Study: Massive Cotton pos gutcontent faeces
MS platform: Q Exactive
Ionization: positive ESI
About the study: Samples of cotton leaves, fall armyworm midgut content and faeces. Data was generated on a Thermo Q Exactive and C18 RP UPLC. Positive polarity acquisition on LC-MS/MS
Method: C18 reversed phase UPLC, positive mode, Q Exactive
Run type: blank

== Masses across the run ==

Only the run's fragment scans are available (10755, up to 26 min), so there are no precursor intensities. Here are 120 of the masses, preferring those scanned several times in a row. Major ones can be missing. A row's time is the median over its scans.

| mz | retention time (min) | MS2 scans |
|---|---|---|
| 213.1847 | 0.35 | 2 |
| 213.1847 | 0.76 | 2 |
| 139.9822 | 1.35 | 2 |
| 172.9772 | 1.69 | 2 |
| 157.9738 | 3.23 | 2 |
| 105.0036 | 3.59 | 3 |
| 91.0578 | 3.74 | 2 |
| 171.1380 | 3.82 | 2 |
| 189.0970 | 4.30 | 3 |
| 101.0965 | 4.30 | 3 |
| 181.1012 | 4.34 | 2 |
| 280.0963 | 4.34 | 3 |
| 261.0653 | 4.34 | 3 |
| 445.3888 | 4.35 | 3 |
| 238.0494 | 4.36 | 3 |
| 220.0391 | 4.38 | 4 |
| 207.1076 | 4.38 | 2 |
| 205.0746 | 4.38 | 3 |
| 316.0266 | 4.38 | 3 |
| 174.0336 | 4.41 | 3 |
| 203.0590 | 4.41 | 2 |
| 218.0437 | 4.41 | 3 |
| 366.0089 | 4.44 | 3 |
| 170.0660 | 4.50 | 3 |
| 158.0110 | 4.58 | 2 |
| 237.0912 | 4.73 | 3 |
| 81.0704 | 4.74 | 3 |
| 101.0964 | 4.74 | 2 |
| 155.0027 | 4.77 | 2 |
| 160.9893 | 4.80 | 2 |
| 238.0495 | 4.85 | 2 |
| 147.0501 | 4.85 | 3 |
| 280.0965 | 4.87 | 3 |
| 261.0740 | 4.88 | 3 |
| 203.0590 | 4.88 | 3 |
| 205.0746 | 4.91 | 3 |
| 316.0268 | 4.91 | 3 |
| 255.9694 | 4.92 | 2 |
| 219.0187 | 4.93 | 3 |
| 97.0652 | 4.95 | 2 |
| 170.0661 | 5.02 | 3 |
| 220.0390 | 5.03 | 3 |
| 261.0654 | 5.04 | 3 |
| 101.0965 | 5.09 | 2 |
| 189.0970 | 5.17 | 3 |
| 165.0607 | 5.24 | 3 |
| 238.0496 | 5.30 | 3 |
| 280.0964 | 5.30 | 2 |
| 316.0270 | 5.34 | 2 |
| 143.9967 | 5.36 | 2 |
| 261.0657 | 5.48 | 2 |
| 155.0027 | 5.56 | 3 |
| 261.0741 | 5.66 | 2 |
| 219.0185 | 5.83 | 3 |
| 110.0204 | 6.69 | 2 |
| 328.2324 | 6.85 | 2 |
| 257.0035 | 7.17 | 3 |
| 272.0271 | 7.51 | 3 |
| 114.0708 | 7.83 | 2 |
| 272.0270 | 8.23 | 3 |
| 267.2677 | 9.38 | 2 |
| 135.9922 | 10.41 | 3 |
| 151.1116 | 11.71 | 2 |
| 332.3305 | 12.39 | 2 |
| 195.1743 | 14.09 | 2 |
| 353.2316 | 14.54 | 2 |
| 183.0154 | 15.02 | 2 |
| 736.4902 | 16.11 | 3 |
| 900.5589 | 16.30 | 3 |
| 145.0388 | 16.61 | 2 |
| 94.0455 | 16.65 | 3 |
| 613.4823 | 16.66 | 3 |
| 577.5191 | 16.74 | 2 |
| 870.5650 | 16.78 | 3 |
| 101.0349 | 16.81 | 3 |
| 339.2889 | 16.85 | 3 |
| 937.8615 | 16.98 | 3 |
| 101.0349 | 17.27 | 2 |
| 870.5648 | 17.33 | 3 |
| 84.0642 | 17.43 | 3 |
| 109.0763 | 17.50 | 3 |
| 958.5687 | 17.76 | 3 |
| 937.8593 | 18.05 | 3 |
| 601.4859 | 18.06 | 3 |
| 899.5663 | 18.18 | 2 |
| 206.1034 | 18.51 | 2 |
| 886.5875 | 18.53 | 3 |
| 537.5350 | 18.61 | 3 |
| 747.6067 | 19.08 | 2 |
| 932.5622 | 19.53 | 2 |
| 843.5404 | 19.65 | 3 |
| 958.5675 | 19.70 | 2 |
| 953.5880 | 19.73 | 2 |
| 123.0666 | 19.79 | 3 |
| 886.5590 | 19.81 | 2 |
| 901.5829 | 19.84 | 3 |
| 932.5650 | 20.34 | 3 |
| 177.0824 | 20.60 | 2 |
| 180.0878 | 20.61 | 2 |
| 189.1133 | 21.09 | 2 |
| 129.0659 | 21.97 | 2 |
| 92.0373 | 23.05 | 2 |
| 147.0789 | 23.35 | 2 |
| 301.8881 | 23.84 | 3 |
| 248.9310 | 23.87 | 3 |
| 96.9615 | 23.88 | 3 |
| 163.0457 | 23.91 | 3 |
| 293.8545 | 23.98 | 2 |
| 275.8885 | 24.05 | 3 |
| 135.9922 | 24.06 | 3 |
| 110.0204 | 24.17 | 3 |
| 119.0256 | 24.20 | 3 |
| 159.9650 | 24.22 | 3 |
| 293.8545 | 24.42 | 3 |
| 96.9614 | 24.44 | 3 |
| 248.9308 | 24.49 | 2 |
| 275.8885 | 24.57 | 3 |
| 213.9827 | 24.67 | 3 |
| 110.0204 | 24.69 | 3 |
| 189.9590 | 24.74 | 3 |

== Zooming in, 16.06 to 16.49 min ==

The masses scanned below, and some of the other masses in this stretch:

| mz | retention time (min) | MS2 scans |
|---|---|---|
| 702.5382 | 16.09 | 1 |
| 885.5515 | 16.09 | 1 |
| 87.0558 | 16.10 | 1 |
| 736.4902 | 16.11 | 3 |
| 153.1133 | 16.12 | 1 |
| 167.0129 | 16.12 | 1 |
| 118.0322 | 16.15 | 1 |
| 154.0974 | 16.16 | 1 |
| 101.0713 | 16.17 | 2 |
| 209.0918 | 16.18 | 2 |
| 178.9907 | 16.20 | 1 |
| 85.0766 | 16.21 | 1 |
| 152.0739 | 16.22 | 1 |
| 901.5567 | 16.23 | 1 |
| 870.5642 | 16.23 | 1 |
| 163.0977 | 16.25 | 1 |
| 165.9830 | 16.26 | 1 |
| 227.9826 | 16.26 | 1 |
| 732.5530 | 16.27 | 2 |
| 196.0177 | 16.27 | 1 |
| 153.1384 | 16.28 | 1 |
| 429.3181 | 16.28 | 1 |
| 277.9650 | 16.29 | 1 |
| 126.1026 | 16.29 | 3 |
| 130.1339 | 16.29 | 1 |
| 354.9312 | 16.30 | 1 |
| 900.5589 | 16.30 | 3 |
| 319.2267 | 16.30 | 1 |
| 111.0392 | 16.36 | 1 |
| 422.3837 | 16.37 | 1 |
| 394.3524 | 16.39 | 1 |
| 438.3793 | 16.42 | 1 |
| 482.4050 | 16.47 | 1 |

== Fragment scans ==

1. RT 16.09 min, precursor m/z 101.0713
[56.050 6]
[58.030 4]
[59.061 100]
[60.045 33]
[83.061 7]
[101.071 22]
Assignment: Ion formula probably C4H9N2O+.
Annotated peaks: 101.071 precursor; 83.061 C4H7N2+ (H2O lost); 60.045 C2H6NO+ (C2H3N lost); 59.061 C2H7N2+ (C2H2O lost); 58.030 C2H4NO+ (C2H5N lost); 56.050 C3H6N+ (CH3NO lost)

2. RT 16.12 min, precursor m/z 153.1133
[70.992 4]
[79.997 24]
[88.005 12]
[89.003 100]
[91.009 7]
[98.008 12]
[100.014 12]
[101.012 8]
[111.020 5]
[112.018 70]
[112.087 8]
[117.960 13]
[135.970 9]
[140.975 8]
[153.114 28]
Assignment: Ion formula probably C7H13N4+. Some main peaks are unassigned, so the spectrum may be mixed.

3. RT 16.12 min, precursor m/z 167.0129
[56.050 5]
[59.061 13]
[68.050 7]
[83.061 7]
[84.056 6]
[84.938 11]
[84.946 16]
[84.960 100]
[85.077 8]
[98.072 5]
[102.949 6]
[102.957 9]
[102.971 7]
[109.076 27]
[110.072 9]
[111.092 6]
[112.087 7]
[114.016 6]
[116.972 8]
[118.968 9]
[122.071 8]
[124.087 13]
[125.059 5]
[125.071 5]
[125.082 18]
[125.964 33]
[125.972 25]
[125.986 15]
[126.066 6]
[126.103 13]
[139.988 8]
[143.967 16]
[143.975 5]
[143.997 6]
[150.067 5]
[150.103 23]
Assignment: Likely inorganic or metal-containing ion. A better scan would help confirm this.

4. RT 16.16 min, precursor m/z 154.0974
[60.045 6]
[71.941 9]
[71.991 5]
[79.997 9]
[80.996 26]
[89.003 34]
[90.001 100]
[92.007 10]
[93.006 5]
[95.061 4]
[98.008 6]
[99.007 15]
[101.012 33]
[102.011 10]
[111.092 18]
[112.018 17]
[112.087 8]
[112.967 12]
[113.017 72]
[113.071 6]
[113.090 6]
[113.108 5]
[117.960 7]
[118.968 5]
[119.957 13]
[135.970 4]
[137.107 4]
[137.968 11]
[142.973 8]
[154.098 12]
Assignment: C7H12N3O+; most likely C7H11N3O as [M+H]+. No structure assigned. Some main peaks are unassigned, so the spectrum may be mixed.

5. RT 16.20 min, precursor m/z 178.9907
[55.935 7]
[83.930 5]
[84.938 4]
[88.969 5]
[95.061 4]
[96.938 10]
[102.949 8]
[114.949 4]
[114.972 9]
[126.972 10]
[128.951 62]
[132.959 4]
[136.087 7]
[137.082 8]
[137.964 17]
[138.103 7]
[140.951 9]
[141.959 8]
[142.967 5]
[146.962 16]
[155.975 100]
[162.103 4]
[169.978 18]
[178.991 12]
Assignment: Likely inorganic or metal-containing ion.

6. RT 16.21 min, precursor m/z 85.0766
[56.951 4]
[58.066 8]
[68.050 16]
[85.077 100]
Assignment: C4H9N2+; most likely C4H8N2 as [M+H]+. No structure assigned.
Annotated peaks: 85.077 precursor; 68.050 C4H6N+ (NH3 lost); 58.066 C3H8N+ (HCN lost)

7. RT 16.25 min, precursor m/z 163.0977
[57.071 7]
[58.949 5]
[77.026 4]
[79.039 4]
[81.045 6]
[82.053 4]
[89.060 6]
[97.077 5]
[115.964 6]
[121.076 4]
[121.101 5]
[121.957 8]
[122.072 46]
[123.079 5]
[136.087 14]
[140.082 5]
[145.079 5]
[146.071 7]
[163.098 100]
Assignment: The ion is C8H11N4+.
Annotated peaks: 163.098 precursor; 146.071 C8H8N3+ (NH3 lost); 136.087 C7H10N3+ (HCN lost); 123.079 C6H9N3+•; 122.072 C6H8N3+ (C2H3N lost); 121.076 C7H9N2+ (CH2N2 lost); 97.077 C5H9N2+ (C3H2N2 lost); 81.045 C4H5N2+ (C4H6N2 lost); 57.071 C4H9+ (C4H2N4 lost)

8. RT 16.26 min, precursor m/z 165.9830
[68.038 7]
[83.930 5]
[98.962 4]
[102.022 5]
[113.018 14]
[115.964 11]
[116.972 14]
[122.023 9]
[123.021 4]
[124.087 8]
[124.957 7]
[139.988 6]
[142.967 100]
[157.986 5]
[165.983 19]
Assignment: Likely inorganic or metal-containing ion.

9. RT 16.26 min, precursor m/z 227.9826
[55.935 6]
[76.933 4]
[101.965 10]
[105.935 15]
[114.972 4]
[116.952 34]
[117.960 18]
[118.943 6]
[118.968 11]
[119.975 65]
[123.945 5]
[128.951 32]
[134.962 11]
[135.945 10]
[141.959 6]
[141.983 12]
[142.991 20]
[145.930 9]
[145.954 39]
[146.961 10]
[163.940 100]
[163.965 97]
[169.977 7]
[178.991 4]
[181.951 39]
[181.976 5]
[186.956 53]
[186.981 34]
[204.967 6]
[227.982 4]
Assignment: Likely inorganic or metal-containing ion.

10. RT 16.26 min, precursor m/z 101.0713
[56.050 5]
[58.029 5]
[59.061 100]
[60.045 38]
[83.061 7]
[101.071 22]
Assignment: The ion is C4H9N2O+.
Annotated peaks: 101.071 precursor; 83.061 C4H7N2+ (H2O lost); 60.045 C2H6NO+ (C2H3N lost); 59.061 C2H7N2+ (C2H2O lost); 58.029 C2H4NO+ (C2H5N lost); 56.050 C3H6N+ (CH3NO lost)

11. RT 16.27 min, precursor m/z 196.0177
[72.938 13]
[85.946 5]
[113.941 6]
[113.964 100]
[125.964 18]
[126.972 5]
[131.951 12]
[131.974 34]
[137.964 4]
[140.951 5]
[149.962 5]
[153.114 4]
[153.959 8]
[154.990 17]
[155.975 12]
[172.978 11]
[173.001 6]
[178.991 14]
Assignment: Likely inorganic or metal-containing ion.

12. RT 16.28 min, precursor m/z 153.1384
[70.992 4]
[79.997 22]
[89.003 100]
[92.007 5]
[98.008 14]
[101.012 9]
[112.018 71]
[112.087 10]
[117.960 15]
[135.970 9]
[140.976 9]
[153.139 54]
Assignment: Ion formula probably C9H17N2+. This ion alone may not settle the call. Some main peaks are unassigned, so the spectrum may be mixed.

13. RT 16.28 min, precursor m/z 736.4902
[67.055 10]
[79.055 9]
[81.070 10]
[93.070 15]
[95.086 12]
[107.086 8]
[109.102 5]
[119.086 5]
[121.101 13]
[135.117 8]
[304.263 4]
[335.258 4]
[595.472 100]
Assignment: [M+H]+ of PE 36:6, C41H70NO8P (rule-based lipid annotation).
Annotated peaks: 335.258 C21H35O3+; 135.117 C10H15+; 121.101 C9H13+; 119.086 C9H11+; 109.102 C8H13+; 107.086 C8H11+; 95.086 C7H11+; 93.070 C7H9+; 81.070 C6H9+; 79.055 C6H7+; 67.055 C5H7+

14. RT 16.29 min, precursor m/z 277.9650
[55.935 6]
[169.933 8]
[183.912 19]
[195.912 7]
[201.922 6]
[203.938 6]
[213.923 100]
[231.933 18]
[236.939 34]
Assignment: Likely inorganic or metal-containing ion.

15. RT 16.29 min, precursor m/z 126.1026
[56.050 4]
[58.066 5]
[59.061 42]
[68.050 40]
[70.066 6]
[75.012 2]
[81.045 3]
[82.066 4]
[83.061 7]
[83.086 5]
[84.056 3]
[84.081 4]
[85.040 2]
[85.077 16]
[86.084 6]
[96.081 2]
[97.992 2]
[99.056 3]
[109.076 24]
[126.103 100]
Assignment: The ion is C6H12N3+.
Annotated peaks: 126.103 precursor; 109.076 C6H9N2+ (NH3 lost); 85.077 C4H9N2+ (C2H3N lost); 84.081 C5H10N+ (CH2N2 lost); 84.056 C3H6N3+ (C3H6 lost); 83.061 C4H7N2+ (C2H5N lost); 82.066 C5H8N+ (CH4N2 lost); 81.045 C4H5N2+ (C2H7N lost); 70.066 C4H8N+ (C2H4N2 lost); 68.050 C4H6N+ (C2H6N2 lost); 59.061 C2H7N2+ (C4H5N lost); 58.066 C3H8N+ (C3H4N2 lost); 56.050 C3H6N+ (C3H6N2 lost)

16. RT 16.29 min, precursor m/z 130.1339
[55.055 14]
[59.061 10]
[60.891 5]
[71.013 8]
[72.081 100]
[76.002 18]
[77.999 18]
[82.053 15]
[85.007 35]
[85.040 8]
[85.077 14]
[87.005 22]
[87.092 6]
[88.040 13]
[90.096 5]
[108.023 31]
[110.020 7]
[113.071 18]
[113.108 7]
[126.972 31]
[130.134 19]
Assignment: C6H16N3+; most likely C6H15N3 as [M+H]+. No structure assigned.

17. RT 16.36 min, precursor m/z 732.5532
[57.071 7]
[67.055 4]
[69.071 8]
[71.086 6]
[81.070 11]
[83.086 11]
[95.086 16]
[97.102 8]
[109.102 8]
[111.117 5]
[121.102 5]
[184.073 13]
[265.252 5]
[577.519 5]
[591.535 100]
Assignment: The ion is C40H79NO8P+. Class: Glycerophospholipids.
Annotated peaks: 591.535 C38H71O4+ (C2H8NO4P lost); 577.519 C37H69O4+ (C3H10NO4P lost); 184.073 C5H15NO4P+; 121.102 C9H13+; 111.117 C8H15+; 109.102 C8H13+; 97.102 C7H13+; 95.086 C7H11+; 83.086 C6H11+; 81.070 C6H9+; 71.086 C5H11+; 69.071 C5H9+; 67.055 C5H7+; 57.071 C4H9+

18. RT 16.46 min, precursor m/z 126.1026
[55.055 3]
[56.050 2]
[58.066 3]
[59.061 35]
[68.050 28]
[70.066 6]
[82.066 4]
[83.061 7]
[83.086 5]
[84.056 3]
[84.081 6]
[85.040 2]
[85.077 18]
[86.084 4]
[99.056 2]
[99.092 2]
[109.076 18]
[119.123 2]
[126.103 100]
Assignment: The ion is C6H12N3+.
Annotated peaks: 126.103 precursor; 109.076 C6H9N2+ (NH3 lost); 99.092 C5H11N2+ (HCN lost); 85.077 C4H9N2+ (C2H3N lost); 84.081 C5H10N+ (CH2N2 lost); 84.056 C3H6N3+ (C3H6 lost); 83.061 C4H7N2+ (C2H5N lost); 82.066 C5H8N+ (CH4N2 lost); 70.066 C4H8N+ (C2H4N2 lost); 68.050 C4H6N+ (C2H6N2 lost); 59.061 C2H7N2+ (C4H5N lost); 58.066 C3H8N+ (C3H4N2 lost); 56.050 C3H6N+ (C3H6N2 lost); 55.055 C4H7+ (C2H5N3 lost)

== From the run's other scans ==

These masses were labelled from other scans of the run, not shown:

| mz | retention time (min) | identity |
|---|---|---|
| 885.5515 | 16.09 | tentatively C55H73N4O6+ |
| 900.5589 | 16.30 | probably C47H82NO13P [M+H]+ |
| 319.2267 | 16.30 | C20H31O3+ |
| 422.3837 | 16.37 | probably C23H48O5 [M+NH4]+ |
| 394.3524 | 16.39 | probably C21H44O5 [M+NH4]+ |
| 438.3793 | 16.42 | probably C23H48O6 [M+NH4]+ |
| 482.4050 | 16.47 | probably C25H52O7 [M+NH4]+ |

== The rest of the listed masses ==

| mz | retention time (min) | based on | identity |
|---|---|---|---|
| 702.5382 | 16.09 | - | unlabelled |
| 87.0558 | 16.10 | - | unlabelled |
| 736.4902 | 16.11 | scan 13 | PE 36:6, C41H70NO8P [M+H]+ |
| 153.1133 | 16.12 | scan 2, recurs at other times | tentatively C7H13N4+ (the spectrum may be mixed) (perhaps background, or a peak's tail) |
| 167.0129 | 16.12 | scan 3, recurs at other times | probably an inorganic or metal-containing ion (perhaps background, or a peak's tail) |
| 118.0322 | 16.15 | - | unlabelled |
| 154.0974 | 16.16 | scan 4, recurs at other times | probably C7H11N3O [M+H]+ (the spectrum may be mixed) (perhaps background, or a peak's tail) |
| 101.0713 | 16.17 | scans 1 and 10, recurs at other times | tentatively C4H9N2O+ (perhaps background, or a peak's tail) |
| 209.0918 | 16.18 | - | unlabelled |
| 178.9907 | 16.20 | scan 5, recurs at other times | probably an inorganic or metal-containing ion (perhaps background, or a peak's tail) |
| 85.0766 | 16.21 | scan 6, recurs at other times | probably C4H8N2 [M+H]+ (perhaps background, or a peak's tail) |
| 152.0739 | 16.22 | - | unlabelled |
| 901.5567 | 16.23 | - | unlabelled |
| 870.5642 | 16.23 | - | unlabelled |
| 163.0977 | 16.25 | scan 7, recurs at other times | C8H11N4+ (perhaps background, or a peak's tail) |
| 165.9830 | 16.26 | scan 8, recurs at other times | probably an inorganic or metal-containing ion (perhaps background, or a peak's tail) |
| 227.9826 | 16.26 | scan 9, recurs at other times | probably an inorganic or metal-containing ion (perhaps background, or a peak's tail) |
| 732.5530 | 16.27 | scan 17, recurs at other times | C40H79NO8P+ (perhaps background, or a peak's tail) |
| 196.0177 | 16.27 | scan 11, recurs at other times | probably an inorganic or metal-containing ion (perhaps background, or a peak's tail) |
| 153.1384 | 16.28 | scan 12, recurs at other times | tentatively C9H17N2+ (the spectrum may be mixed) (perhaps background, or a peak's tail) |
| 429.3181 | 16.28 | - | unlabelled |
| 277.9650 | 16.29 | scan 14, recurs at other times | probably an inorganic or metal-containing ion (perhaps background, or a peak's tail) |
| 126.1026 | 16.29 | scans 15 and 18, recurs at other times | C6H12N3+ (perhaps background, or a peak's tail) |
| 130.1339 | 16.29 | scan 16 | probably C6H15N3 [M+H]+ |
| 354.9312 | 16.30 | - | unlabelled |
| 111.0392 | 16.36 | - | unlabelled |